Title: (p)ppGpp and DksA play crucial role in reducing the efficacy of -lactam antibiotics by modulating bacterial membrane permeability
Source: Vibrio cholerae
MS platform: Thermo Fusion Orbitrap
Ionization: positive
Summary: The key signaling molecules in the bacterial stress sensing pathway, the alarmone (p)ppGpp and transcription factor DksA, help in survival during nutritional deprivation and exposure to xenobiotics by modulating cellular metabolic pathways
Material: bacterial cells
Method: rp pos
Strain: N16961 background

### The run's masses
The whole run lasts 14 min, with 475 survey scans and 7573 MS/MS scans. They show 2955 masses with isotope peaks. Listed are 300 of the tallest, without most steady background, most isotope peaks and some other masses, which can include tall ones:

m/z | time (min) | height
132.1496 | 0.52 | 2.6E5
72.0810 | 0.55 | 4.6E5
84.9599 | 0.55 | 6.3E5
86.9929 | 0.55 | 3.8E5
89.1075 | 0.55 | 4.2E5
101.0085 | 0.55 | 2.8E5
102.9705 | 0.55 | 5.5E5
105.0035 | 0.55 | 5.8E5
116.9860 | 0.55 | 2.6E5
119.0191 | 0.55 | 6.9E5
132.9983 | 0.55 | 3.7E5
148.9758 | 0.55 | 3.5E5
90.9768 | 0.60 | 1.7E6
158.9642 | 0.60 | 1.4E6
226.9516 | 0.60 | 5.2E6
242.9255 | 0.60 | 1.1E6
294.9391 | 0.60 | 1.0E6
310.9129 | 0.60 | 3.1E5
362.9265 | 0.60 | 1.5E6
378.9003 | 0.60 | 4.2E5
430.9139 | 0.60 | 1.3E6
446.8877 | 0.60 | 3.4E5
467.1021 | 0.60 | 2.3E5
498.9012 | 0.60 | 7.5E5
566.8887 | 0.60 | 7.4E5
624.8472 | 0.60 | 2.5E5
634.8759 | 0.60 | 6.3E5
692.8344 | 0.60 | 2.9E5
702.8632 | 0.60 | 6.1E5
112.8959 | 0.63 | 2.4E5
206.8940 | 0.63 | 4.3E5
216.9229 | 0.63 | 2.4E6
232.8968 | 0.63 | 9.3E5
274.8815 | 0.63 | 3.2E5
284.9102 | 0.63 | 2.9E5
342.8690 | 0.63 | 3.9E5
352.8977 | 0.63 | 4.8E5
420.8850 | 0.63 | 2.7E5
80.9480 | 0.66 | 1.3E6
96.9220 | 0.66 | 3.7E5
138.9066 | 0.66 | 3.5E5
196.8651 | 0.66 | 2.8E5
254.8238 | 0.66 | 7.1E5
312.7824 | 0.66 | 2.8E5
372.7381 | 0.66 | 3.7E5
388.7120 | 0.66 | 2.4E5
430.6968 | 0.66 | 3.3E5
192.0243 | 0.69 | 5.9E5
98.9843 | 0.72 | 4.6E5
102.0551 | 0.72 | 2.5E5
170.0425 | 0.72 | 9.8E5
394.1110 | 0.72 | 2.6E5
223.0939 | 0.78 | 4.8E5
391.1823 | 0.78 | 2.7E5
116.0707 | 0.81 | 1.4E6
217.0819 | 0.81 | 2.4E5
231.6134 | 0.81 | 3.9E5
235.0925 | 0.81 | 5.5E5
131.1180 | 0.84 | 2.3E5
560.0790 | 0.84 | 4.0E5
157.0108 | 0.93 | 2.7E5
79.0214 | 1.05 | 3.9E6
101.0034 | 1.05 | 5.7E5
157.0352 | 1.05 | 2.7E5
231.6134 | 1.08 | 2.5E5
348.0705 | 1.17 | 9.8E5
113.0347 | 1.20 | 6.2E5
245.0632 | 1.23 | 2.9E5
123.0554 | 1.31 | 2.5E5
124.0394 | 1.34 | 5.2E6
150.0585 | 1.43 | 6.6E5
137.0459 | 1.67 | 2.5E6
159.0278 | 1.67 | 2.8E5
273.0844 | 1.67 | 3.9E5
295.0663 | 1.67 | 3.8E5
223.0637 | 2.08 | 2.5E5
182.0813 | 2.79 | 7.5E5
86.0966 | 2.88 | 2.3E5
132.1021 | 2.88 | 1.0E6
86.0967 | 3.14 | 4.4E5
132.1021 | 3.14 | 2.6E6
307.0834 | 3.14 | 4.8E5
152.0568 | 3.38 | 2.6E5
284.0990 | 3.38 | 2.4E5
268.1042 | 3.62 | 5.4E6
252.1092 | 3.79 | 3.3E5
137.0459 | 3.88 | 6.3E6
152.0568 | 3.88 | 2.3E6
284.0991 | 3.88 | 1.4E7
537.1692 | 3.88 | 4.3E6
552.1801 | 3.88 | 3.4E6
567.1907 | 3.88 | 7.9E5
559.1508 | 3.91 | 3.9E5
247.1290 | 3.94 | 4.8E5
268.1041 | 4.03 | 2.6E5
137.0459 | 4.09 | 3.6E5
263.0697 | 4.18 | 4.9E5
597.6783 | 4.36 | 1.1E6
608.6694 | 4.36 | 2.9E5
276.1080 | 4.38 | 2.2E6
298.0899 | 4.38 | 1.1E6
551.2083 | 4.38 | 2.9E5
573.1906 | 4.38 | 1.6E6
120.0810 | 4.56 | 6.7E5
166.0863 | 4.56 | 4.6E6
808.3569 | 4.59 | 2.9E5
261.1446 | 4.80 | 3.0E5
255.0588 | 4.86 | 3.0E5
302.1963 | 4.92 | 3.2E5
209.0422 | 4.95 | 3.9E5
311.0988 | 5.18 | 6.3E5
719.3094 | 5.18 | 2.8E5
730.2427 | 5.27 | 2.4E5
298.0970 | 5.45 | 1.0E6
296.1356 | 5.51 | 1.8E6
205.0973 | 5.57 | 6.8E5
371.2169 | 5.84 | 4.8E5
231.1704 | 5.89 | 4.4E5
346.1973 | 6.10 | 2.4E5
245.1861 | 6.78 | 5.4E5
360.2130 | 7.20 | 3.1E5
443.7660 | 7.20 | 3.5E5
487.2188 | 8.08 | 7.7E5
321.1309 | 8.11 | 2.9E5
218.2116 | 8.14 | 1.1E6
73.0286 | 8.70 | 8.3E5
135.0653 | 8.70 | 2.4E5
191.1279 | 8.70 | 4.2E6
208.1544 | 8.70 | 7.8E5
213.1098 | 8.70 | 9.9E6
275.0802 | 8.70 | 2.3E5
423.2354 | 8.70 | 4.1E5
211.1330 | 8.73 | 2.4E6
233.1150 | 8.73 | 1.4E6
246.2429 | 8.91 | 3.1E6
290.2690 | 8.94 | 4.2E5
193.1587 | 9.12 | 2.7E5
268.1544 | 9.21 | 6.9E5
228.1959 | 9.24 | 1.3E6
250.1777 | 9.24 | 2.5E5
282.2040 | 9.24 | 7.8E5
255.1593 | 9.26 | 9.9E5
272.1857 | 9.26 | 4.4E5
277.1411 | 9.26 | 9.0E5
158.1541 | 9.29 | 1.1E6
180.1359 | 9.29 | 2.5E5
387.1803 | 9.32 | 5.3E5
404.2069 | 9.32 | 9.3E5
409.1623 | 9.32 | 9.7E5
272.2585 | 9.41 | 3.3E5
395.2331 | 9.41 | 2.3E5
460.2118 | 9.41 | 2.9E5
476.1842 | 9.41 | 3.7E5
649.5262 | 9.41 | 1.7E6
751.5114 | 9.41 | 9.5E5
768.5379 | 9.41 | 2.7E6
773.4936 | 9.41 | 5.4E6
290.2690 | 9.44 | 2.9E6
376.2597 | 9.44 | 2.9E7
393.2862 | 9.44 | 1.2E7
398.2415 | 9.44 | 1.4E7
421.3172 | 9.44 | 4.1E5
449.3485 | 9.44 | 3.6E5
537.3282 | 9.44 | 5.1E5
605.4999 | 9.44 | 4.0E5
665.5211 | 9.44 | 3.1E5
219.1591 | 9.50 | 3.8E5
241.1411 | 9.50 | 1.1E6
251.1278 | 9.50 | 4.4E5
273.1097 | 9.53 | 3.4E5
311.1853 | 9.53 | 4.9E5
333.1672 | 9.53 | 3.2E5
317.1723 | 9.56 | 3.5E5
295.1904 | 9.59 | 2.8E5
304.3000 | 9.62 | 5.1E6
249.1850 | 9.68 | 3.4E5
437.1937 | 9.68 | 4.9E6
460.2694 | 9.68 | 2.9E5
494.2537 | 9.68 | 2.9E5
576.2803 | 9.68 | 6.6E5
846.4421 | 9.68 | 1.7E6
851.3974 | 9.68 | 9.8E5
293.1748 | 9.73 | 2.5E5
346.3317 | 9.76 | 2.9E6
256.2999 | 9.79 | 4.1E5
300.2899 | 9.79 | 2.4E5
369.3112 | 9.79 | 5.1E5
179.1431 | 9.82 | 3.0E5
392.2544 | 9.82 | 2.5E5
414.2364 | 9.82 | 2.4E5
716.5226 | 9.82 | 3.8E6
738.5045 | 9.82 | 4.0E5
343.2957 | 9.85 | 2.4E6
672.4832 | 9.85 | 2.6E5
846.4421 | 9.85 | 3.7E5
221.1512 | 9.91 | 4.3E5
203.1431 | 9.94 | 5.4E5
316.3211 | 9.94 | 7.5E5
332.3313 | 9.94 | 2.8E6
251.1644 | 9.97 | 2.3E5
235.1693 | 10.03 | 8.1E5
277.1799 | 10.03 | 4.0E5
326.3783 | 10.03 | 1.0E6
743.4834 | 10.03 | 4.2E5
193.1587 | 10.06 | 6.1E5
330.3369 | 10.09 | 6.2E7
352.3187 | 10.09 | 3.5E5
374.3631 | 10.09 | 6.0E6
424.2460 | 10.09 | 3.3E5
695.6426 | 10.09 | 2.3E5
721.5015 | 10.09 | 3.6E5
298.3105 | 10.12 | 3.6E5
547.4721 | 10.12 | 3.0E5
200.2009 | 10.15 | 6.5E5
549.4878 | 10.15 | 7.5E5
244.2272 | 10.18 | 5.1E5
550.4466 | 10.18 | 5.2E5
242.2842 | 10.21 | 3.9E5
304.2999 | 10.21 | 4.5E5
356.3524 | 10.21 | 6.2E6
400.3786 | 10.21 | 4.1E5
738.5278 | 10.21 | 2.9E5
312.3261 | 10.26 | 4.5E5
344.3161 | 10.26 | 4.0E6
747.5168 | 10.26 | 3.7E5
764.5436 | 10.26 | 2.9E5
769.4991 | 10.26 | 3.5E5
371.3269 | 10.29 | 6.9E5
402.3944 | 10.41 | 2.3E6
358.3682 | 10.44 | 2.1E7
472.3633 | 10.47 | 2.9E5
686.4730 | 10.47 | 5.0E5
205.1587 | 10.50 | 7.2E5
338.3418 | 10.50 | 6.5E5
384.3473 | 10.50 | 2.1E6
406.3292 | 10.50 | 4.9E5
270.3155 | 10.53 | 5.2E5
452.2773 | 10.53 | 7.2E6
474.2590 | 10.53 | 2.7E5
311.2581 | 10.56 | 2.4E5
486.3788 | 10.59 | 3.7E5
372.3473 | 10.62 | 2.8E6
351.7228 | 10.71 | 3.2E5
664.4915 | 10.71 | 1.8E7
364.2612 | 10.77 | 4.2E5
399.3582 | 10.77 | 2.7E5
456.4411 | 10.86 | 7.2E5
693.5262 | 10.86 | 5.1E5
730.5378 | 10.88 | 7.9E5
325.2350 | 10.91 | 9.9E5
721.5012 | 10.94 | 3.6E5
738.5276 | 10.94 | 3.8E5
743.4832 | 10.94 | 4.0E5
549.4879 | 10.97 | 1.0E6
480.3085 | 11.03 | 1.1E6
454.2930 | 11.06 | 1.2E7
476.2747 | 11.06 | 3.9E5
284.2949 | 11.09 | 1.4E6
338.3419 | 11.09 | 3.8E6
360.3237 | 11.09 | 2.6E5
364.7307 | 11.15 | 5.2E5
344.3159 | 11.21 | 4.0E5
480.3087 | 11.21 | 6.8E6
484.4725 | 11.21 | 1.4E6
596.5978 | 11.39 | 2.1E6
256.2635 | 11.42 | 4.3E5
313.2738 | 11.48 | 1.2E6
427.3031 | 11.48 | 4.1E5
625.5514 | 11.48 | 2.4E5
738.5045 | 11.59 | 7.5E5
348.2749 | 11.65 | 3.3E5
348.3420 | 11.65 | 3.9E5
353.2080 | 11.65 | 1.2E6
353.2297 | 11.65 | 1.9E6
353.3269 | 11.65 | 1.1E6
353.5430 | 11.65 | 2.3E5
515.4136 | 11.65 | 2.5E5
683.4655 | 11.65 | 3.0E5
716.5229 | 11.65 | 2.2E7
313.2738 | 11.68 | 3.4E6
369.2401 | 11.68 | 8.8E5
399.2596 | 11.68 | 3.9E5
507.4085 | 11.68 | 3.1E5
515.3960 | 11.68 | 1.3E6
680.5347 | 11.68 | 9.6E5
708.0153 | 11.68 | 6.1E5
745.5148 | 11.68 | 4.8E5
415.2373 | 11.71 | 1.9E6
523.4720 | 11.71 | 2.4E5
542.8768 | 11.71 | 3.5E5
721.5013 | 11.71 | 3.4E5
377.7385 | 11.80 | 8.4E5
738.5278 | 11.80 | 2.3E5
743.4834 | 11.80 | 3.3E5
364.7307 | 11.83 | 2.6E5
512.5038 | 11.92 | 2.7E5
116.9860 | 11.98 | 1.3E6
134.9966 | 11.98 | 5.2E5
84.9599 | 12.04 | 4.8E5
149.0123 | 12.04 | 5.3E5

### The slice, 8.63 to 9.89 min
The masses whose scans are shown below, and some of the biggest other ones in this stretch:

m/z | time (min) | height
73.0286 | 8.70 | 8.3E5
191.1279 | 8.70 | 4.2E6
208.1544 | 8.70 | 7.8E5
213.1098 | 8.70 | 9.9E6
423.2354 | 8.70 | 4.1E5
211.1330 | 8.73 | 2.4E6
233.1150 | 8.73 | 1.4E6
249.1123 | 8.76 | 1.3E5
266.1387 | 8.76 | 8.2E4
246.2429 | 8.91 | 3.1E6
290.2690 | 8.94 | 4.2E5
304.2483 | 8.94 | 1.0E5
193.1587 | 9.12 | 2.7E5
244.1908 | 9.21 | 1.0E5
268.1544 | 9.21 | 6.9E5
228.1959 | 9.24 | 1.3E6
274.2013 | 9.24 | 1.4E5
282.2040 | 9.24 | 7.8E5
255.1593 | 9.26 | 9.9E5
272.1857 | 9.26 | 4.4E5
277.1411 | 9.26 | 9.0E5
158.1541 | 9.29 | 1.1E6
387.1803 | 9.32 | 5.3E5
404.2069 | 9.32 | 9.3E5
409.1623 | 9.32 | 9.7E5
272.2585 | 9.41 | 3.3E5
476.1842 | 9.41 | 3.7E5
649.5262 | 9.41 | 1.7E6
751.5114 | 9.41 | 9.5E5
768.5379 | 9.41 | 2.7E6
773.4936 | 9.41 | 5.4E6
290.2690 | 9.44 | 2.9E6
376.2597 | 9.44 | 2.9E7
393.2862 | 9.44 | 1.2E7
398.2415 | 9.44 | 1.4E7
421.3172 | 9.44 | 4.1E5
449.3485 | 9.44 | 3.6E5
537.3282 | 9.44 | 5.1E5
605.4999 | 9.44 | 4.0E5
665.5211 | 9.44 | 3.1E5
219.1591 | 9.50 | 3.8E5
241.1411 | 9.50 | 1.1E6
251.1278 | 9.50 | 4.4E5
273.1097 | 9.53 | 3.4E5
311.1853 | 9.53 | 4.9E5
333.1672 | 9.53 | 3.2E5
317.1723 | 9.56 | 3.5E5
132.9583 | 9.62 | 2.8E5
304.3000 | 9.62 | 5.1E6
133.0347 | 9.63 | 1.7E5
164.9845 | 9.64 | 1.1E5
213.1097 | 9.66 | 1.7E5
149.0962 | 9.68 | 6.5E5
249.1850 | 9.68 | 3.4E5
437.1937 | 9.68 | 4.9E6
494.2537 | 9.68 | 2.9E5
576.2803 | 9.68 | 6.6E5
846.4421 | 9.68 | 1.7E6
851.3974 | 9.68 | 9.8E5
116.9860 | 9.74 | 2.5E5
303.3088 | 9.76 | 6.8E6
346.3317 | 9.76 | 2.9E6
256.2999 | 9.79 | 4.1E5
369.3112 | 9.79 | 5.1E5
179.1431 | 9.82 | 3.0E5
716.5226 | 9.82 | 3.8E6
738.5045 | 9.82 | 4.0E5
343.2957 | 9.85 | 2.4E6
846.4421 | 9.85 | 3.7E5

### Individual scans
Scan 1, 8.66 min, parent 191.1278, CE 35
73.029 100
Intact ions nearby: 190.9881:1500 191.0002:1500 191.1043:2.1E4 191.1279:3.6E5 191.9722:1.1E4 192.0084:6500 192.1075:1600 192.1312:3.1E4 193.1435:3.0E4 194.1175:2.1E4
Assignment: Likely formula C9H18O4 ([M+H]+, ion C9H19O4+). Likely class: Carboxylic acids and derivatives.
Peaks: 73.029 C3H5O2+
Structure candidates for C9H18O4 [M+H]+, most likely first: 2-(2-butoxyethoxy)ethyl formate, CCCCOCCOCCOC=O, p=0.26 | something else, p=0.74

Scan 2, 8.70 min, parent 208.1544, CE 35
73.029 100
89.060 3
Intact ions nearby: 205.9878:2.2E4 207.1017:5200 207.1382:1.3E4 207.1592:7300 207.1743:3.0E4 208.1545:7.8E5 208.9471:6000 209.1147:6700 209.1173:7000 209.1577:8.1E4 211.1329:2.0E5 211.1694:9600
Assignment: Elutes with scan 1, and together they fit one molecule, C9H18O4, as [M+H]+ there and [M+NH4]+ here. So this ion is probably C9H22NO4+.
Peaks: 73.029 C3H5O2+

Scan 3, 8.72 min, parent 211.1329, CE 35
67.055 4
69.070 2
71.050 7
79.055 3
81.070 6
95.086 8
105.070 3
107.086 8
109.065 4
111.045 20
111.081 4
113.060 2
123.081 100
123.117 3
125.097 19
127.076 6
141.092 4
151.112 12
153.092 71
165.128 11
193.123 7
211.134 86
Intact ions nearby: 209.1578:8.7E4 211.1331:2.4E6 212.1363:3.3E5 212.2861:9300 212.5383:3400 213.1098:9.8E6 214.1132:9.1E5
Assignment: Ion formula C12H19O3+; adduct and structure open.
Peaks: 71.050 C4H7O+ | 81.070 C6H9+ | 95.086 C7H11+ | 107.086 C8H11+ | 111.045 C6H7O2+ | 123.081 C8H11O+ | 125.097 C8H13O+ | 127.076 C7H11O2+ | 141.092 C8H13O2+ | 151.112 C10H15O+ | 153.092 C9H13O2+ | 165.128 C11H17O+ | 193.123 C12H17O2+ | 211.134 precursor

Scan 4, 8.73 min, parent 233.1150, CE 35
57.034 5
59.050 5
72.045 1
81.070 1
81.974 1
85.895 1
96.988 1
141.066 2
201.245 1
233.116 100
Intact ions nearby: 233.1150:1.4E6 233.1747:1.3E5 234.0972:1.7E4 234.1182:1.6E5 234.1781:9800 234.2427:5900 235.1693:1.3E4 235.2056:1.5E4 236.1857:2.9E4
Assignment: Ion formula C12H18NaO3+; adduct and structure open. Another ion of the same compound would help confirm this.
Peaks: 57.034 C3H5O+ | 59.050 C3H7O+ | 81.070 C6H9+ | 233.116 precursor

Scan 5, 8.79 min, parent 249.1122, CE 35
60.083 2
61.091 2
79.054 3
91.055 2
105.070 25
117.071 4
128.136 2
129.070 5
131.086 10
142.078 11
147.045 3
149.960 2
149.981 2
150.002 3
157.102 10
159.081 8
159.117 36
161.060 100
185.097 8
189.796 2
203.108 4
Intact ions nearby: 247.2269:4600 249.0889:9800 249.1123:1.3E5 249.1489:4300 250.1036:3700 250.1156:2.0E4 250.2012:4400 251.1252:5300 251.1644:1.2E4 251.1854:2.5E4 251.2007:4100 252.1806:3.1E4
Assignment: Likely formula C14H16O4 ([M+H]+, ion C14H17O4+).
Peaks: 105.070 C8H9+ | 129.070 C10H9+ | 131.086 C10H11+ | 142.078 C11H10+• | 157.102 C12H13+ | 159.081 C11H11O+ | 159.117 C12H15+ | 161.060 C10H9O2+ | 185.097 C13H13O+

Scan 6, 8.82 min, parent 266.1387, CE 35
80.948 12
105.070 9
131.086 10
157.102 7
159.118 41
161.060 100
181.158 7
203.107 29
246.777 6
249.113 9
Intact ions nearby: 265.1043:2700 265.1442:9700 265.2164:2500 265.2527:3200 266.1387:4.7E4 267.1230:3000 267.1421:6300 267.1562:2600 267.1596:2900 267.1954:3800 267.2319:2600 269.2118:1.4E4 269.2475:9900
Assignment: Appears at about the same time as scan 5, and the two masses fit one molecule, C14H16O4, as [M+H]+ there and [M+NH4]+ here. So this ion is probably C14H20NO4+.
Peaks: 105.070 C8H9+ | 131.086 C10H11+ | 157.102 C12H13+ | 159.118 C12H15+ | 161.060 C10H9O2+ | 203.107 C13H15O2+ | 249.113 C14H17O4+

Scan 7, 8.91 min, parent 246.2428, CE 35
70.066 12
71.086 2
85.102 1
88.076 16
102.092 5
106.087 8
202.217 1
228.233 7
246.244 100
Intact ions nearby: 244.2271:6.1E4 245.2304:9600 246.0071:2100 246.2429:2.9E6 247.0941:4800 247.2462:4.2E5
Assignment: Ion formula C14H32NO2+; adduct and structure open.
Peaks: 71.086 C5H11+ | 85.102 C6H13+ | 202.217 C12H28NO+ | 228.233 C14H30NO+ | 246.244 precursor

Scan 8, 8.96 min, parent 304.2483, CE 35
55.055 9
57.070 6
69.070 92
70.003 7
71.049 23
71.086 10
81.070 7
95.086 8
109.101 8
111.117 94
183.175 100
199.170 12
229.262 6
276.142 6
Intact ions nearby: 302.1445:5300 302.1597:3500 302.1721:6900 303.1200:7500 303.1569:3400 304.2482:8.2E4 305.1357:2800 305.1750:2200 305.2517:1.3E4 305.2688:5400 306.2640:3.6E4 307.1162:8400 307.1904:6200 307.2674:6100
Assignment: Ion formula C16H34NO4+; adduct and structure open.
Peaks: 55.055 C4H7+ | 57.070 C4H9+ | 69.070 C5H9+ | 71.049 C4H7O+ | 71.086 C5H11+ | 81.070 C6H9+ | 95.086 C7H11+ | 109.101 C8H13+ | 111.117 C8H15+ | 183.175 C12H23O+ | 199.170 C12H23O2+

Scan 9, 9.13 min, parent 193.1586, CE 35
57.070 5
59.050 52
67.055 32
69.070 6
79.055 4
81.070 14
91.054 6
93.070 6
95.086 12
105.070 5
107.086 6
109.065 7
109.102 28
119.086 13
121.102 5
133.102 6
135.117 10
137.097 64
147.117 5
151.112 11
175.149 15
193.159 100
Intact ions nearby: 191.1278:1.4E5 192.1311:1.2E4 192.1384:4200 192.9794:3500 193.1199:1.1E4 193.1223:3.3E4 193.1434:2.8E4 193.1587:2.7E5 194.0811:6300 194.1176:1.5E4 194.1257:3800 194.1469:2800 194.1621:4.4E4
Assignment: Ion formula C13H21O+; adduct and structure open.
Peaks: 57.070 C4H9+ | 59.050 C3H7O+ | 67.055 C5H7+ | 69.070 C5H9+ | 79.055 C6H7+ | 81.070 C6H9+ | 91.054 C7H7+ | 93.070 C7H9+ | 95.086 C7H11+ | 105.070 C8H9+ | 107.086 C8H11+ | 109.065 C7H9O+ | 109.102 C8H13+ | 119.086 C9H11+ | 121.102 C9H13+ | 133.102 C10H13+ | 135.117 C10H15+ | 137.097 C9H13O+ | 147.117 C11H15+ | 151.112 C10H15O+ | 175.149 C13H19+ | 193.159 precursor

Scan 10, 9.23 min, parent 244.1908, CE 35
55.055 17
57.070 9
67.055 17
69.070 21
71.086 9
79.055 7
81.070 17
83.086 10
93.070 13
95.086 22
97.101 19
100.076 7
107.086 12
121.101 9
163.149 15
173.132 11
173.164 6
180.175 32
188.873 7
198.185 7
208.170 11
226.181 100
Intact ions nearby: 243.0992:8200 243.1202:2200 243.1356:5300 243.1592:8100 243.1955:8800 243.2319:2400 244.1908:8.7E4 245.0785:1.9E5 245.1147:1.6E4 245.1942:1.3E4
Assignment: Likely formula C13H25NO3 ([M+H]+, ion C13H26NO3+).
Peaks: 55.055 C4H7+ | 57.070 C4H9+ | 67.055 C5H7+ | 69.070 C5H9+ | 71.086 C5H11+ | 79.055 C6H7+ | 81.070 C6H9+ | 83.086 C6H11+ | 93.070 C7H9+ | 95.086 C7H11+ | 97.101 C7H13+ | 100.076 C5H10NO+ | 107.086 C8H11+ | 121.101 C9H13+ | 163.149 C12H19+ | 173.132 C13H17+ | 180.175 C12H22N+ | 208.170 C13H22NO+ | 226.181 C13H24NO2+
Structure candidates for C13H25NO3 [M+H]+, most likely first: 13-amino-13-oxotridecanoic acid, NC(=O)CCCCCCCCCCCC(=O)O (in silico), p=0.21 | something else, p=0.79

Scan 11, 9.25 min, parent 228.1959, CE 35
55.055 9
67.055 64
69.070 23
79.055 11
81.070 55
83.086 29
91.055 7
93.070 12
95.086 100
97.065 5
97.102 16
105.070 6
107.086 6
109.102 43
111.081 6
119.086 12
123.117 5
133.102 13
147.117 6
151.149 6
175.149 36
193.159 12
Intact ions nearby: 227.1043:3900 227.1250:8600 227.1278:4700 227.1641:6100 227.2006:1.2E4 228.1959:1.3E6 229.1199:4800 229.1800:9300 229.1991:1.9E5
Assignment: Ion formula C13H26NO2+; adduct and structure open.
Peaks: 55.055 C4H7+ | 67.055 C5H7+ | 69.070 C5H9+ | 79.055 C6H7+ | 81.070 C6H9+ | 83.086 C6H11+ | 91.055 C7H7+ | 93.070 C7H9+ | 95.086 C7H11+ | 97.065 C6H9O+ | 97.102 C7H13+ | 105.070 C8H9+ | 107.086 C8H11+ | 109.102 C8H13+ | 111.081 C7H11O+ | 119.086 C9H11+ | 123.117 C9H15+ | 133.102 C10H13+ | 147.117 C11H15+ | 151.149 C11H19+ | 175.149 C13H19+ | 193.159 C13H21O+

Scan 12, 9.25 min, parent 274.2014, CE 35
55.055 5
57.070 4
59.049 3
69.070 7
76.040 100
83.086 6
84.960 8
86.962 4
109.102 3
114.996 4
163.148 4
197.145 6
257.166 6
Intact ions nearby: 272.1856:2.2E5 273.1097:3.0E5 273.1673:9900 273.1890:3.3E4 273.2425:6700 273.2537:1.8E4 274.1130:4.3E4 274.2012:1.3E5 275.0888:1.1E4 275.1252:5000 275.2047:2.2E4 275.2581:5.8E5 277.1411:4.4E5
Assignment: Likely formula C14H27NO4 ([M+H]+, ion C14H28NO4+).
Peaks: 55.055 C4H7+ | 69.070 C5H9+ | 76.040 C2H6NO2+ | 83.086 C6H11+ | 163.148 C12H19+

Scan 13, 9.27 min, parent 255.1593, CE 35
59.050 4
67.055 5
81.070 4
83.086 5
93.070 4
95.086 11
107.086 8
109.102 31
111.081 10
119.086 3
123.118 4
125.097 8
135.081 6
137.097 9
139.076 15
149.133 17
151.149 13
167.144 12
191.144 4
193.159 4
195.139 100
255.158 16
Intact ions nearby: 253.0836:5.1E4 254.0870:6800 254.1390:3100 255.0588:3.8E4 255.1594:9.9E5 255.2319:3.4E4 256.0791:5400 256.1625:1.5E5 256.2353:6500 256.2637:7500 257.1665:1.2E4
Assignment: Ion formula C14H23O4+; adduct and structure open.
Peaks: 67.055 C5H7+ | 81.070 C6H9+ | 83.086 C6H11+ | 95.086 C7H11+ | 107.086 C8H11+ | 109.102 C8H13+ | 111.081 C7H11O+ | 125.097 C8H13O+ | 135.081 C9H11O+ | 137.097 C9H13O+ | 139.076 C8H11O2+ | 149.133 C11H17+ | 151.149 C11H19+ | 167.144 C11H19O+ | 191.144 C13H19O+ | 193.159 C13H21O+ | 195.139 C12H19O2+ | 255.158 precursor

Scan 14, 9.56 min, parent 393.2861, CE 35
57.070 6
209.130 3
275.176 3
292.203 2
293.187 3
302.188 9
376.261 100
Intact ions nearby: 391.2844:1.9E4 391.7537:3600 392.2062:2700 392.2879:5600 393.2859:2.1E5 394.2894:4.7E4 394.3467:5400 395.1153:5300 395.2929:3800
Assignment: [M+NH4]+ of C21H33N3O3; best candidate, uncertain: CC(C)(C)C(=O)Nc1cc(NC(=O)C(C)(C)C)cc(NC(=O)C(C)(C)C)c1. Likely class: Benzene and substituted derivatives.
Peaks: 57.070 C4H9+ | 376.261 C21H34N3O3+
Structure candidates for C21H33N3O3 [M+NH4]+, most likely first: CC(C)(C)C(=O)Nc1cc(NC(=O)C(C)(C)C)cc(NC(=O)C(C)(C)C)c1, p=0.61 | something else, p=0.39

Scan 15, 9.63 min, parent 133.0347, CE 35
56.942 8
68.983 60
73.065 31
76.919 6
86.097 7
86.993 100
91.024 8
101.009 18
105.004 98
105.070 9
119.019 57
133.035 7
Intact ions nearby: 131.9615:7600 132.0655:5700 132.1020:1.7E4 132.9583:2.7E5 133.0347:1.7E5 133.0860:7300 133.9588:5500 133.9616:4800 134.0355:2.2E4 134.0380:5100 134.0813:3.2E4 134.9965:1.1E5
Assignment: Reads as magnesium adduct ion (MgC3H9O4+). The spectrum may be mixed.

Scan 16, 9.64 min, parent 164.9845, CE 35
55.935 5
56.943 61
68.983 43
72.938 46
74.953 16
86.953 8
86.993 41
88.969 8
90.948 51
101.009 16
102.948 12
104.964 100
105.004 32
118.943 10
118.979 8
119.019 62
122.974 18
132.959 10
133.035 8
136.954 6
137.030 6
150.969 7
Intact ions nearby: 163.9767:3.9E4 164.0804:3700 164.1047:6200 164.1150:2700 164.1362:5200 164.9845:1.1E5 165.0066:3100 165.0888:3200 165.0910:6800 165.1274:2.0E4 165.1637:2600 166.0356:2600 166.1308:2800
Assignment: Likely inorganic or metal-containing ion.

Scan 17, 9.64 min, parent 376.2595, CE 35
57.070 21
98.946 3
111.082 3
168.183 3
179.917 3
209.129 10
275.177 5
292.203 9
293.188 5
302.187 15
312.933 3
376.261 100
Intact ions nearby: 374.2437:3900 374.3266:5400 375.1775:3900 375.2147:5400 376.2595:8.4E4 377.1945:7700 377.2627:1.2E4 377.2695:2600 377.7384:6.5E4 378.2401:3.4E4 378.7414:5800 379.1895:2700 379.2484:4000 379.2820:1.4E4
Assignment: Appears at about the same time as scan 14, and together they fit one molecule, C21H33N3O3, as [M+NH4]+ there and [M+H]+ here. [M+H]+ of C21H33N3O3, probably CC(C)(C)C(=O)Nc1cc(NC(=O)C(C)(C)C)cc(NC(=O)C(C)(C)C)c1.
Peaks: 57.070 C4H9+ (piece *C(C)(C)C) | 209.129 C11H17N2O2+ | 275.177 C16H23N2O2+ (piece *c1cc(NC(=O)C(C)(C)C)cc(NC(=O)C(C)(C)C)c1) | 292.203 C16H26N3O2+ (piece *Nc1cc(NC(=O)C(C)(C)C)cc(NC(=O)C(C)(C)C)c1) | 293.188 C16H25N2O3+ | 302.187 C17H24N3O2+ | 376.261 precursor
Structure candidates for C21H33N3O3 [M+H]+, most likely first: CC(C)(C)C(=O)Nc1cc(NC(=O)C(C)(C)C)cc(NC(=O)C(C)(C)C)c1, p=0.72 | something else, p=0.28

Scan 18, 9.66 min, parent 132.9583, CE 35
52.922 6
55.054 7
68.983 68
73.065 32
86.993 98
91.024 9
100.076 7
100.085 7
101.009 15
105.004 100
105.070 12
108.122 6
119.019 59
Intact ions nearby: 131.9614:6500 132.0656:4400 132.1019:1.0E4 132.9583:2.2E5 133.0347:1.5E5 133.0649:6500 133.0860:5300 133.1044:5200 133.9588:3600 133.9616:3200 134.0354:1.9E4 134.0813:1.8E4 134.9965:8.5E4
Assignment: Not annotated.

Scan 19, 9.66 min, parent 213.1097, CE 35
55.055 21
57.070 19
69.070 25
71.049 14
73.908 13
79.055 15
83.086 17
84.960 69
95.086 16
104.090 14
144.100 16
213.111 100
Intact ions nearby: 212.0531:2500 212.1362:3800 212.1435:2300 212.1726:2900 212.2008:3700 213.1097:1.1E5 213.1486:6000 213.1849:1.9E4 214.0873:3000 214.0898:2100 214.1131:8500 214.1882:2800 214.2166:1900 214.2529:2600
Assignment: Fragments with one fitting formula: 83.086 C6H11+, 71.049 C4H7O+, 69.070 C5H9+, 57.070 C4H9+, 55.055 C4H7+.

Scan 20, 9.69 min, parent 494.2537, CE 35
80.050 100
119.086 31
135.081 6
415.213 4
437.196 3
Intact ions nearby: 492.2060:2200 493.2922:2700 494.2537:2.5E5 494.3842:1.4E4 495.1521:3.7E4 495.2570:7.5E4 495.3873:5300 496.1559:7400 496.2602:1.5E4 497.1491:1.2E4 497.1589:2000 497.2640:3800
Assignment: Level 4: C29H36NO6+.
Peaks: 80.050 C5H6N+ | 119.086 C9H11+ | 135.081 C9H11O+

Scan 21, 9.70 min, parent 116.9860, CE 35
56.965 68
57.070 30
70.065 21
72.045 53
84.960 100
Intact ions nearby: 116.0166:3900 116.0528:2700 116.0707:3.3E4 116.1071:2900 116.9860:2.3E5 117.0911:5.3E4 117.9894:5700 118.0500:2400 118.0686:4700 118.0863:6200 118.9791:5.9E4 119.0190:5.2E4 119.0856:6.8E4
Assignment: Likely inorganic or metal-containing ion. This scan alone may not settle the call.

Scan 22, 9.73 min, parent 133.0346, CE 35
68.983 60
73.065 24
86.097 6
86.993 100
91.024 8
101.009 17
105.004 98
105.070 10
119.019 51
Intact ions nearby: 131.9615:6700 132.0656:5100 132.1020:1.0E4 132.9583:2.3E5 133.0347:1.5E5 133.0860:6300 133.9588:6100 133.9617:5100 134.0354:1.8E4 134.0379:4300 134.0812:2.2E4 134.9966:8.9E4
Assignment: Reads as magnesium adduct ion (MgC3H9O4+). The spectrum may be mixed.

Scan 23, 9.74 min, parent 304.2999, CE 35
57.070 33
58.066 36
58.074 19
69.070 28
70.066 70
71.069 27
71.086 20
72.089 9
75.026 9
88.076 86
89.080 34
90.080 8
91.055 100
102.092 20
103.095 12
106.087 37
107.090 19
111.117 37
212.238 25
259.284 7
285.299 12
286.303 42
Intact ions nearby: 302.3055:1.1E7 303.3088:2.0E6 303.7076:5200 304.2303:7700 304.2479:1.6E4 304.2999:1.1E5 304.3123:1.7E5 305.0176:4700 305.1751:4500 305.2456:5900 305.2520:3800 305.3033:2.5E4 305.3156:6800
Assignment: Ion formula C21H38N+; adduct and structure open. Likely class: Benzene and substituted derivatives. This scan alone may not settle the call. The spectrum may be mixed.
Peaks: 57.070 C4H9+ | 58.066 C3H8N+ | 69.070 C5H9+ | 70.066 C4H8N+ | 71.086 C5H11+ | 91.055 C7H7+ | 111.117 C8H15+ | 212.238 C14H30N+

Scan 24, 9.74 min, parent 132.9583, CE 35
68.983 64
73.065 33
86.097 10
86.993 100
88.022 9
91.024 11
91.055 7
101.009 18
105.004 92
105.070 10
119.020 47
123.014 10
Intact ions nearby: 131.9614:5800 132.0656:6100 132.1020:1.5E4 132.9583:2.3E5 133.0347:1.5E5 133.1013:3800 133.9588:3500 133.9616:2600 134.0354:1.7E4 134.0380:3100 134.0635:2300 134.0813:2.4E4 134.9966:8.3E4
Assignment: Unknown.

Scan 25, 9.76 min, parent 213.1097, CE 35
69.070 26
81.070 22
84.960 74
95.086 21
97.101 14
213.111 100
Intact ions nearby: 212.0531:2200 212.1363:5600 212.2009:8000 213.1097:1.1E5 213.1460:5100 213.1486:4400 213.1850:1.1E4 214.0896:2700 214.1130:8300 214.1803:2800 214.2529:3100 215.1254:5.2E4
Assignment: Likely formula C9H18O4 ([M+Na]+, ion C9H18NaO4+). Another ion of the same compound would help confirm this.
Peaks: 69.070 C5H9+ | 81.070 C6H9+ | 95.086 C7H11+ | 97.101 C7H13+ | 213.111 precursor

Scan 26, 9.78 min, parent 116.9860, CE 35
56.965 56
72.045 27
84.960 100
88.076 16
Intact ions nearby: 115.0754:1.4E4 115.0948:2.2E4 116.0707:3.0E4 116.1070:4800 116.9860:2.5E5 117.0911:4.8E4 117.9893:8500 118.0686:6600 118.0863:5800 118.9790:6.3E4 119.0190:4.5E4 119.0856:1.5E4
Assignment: Likely inorganic or metal-containing ion.

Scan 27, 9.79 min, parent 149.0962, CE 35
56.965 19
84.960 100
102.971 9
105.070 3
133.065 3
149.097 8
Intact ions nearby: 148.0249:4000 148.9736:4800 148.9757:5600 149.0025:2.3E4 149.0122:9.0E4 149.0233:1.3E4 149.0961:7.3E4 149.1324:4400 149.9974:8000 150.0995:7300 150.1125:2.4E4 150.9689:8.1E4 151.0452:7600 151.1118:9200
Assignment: Ion formula probably C10H13O+. Much of the strong signal is not assigned to this ion. The spectrum may be mixed.

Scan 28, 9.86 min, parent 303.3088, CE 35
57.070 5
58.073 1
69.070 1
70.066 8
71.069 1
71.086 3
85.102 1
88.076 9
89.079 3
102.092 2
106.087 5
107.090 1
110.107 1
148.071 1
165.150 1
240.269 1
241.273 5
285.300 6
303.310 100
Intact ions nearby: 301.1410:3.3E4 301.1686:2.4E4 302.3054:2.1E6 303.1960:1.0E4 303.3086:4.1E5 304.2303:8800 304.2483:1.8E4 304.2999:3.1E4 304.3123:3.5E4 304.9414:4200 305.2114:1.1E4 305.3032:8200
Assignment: Ion formula C18H40NO2+; adduct and structure open. The selected precursor is its M+1 isotope peak.

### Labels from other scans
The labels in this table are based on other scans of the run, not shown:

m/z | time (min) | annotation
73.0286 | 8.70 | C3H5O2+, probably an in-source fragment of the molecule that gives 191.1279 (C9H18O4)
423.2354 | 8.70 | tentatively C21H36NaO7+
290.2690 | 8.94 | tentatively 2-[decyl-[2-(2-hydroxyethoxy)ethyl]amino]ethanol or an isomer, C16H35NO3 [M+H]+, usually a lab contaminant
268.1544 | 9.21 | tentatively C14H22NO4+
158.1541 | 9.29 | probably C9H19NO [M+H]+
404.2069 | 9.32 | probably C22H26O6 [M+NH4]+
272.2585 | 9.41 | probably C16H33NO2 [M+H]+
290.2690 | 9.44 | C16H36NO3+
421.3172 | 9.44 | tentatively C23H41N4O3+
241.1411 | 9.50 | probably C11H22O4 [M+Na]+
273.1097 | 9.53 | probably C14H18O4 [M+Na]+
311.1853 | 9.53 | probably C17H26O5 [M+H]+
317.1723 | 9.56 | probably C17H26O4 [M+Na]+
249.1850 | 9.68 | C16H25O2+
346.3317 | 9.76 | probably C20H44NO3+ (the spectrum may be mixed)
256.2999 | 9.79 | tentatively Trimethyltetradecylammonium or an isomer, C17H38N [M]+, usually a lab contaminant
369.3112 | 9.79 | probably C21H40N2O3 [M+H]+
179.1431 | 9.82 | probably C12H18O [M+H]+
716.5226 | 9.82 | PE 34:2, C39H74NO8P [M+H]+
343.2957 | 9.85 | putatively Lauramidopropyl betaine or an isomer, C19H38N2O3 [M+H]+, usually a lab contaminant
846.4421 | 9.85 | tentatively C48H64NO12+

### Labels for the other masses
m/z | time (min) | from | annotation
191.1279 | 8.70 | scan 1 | probably C9H18O4 [M+H]+
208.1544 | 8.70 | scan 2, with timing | probably [M+NH4]+ of the molecule that gives 191.1279 (C9H18O4)
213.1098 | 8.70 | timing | probably [M+Na]+ of the molecule that gives 191.1279 (C9H18O4)
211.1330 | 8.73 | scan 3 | C12H19O3+
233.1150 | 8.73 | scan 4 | probably C12H18NaO3+
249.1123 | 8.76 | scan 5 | probably C14H16O4 [M+H]+
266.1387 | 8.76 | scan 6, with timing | probably [M+NH4]+ of the molecule that gives 249.1123 (C14H16O4)
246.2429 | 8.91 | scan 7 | C14H32NO2+
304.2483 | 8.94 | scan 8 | C16H34NO4+
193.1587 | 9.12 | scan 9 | C13H21O+
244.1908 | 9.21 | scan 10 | probably C13H25NO3 [M+H]+
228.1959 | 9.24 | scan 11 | C13H26NO2+
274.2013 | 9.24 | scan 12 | probably C14H27NO4 [M+H]+
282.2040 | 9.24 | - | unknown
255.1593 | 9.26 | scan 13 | C14H23O4+, which with 277.1411 and 272.1857 fits [M+H]+ of C14H22O4
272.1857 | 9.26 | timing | probably [M+NH4]+ of the molecule that gives 255.1593 (C14H22O4)
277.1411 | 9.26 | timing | probably [M+Na]+ of the molecule that gives 255.1593 (C14H22O4)
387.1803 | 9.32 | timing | probably [M+H]+ of the molecule that gives 404.2069 (C22H26O6)
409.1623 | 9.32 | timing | probably [M+Na]+ of the molecule that gives 404.2069 (C22H26O6)
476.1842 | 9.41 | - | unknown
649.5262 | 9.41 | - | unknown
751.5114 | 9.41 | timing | probably [2M+H]+ of the molecule that gives 376.2597 (C21H33N3O3), usually a lab contaminant
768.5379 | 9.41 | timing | probably [2M+NH4]+ of the molecule that gives 376.2597 (C21H33N3O3), usually a lab contaminant
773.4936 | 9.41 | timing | probably [2M+Na]+ of the molecule that gives 376.2597 (C21H33N3O3), usually a lab contaminant
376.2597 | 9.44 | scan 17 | likely CC(C)(C)C(=O)Nc1cc(NC(=O)C(C)(C)C)cc(NC(=O)C(C)(C)C)c1, C21H33N3O3 [M+H]+, usually a lab contaminant
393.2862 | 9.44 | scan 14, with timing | probably [M+NH4]+ of the molecule that gives 376.2597 (C21H33N3O3), usually a lab contaminant
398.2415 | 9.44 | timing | probably [M+Na]+ of the molecule that gives 376.2597 (C21H33N3O3), usually a lab contaminant
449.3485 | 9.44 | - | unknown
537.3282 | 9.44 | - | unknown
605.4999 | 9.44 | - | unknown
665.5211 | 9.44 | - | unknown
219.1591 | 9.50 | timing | probably [M+H]+ of the molecule that gives 241.1411 (C11H22O4)
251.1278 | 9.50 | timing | probably [M+H]+ of the molecule that gives 273.1097 (C14H18O4)
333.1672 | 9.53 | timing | probably [M+Na]+ of the molecule that gives 311.1853 (C17H26O5)
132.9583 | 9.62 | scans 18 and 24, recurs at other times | unknown (perhaps background, or a peak's tail)
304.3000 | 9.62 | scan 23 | probably C21H38N+ (the spectrum may be mixed)
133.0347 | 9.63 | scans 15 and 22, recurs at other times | probably a magnesium adduct ion (perhaps background, or a peak's tail)
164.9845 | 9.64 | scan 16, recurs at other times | probably an inorganic or metal-containing ion (perhaps background, or a peak's tail)
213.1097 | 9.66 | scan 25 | probably C9H18O4 [M+Na]+
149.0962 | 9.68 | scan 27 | tentatively C10H13O+ (the spectrum may be mixed)
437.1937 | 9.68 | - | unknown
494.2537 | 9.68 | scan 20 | C29H36NO6+
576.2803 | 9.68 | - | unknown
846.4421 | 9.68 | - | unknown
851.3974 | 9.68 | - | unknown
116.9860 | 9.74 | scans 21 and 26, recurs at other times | probably an inorganic or metal-containing ion (perhaps background, or a peak's tail)
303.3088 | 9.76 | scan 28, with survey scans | probably an isotope peak of 302.3055
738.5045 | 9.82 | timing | probably [M+Na]+ of the molecule that gives 716.5226 (PE 34:2)

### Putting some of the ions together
- At 8.70 min, 4 masses probably come from one molecule, C9H18O4: 191.1279 [M+H]+, 213.1098 [M+Na]+, 208.1544 [M+NH4]+ and 73.0286 fragment.
- At 8.76 min, 2 masses probably come from one molecule, C14H16O4: 249.1123 [M+H]+ and 266.1387 [M+NH4]+.
- At 9.26 min, 3 masses probably come from one molecule, C14H22O4: 255.1593 [M+H]+, 277.1411 [M+Na]+ and 272.1857 [M+NH4]+.
- At 9.32 min, 3 masses probably come from one molecule, C22H26O6: 404.2069 [M+NH4]+, 387.1803 [M+H]+ and 409.1623 [M+Na]+.
- At 9.44 min, 6 masses probably come from one molecule, likely CC(C)(C)C(=O)Nc1cc(NC(=O)C(C)(C)C)cc(NC(=O)C(C)(C)C)c1 (C21H33N3O3), usually a lab contaminant: 376.2597 [M+H]+, 398.2415 [M+Na]+, 393.2862 [M+NH4]+, 751.5114 [2M+H]+, 773.4936 [2M+Na]+ and 768.5379 [2M+NH4]+.
- At 9.50 min, 2 masses probably come from one molecule, C11H22O4: 241.1411 [M+Na]+ and 219.1591 [M+H]+.
- At 9.53 min, 2 masses probably come from one molecule, C17H26O5: 311.1853 [M+H]+ and 333.1672 [M+Na]+.
- At 9.53 min, 2 masses probably come from one molecule, C14H18O4: 273.1097 [M+Na]+ and 251.1278 [M+H]+.
- At 9.82 min, 2 masses probably come from one molecule, PE 34:2 (C39H74NO8P): 716.5226 [M+H]+ and 738.5045 [M+Na]+.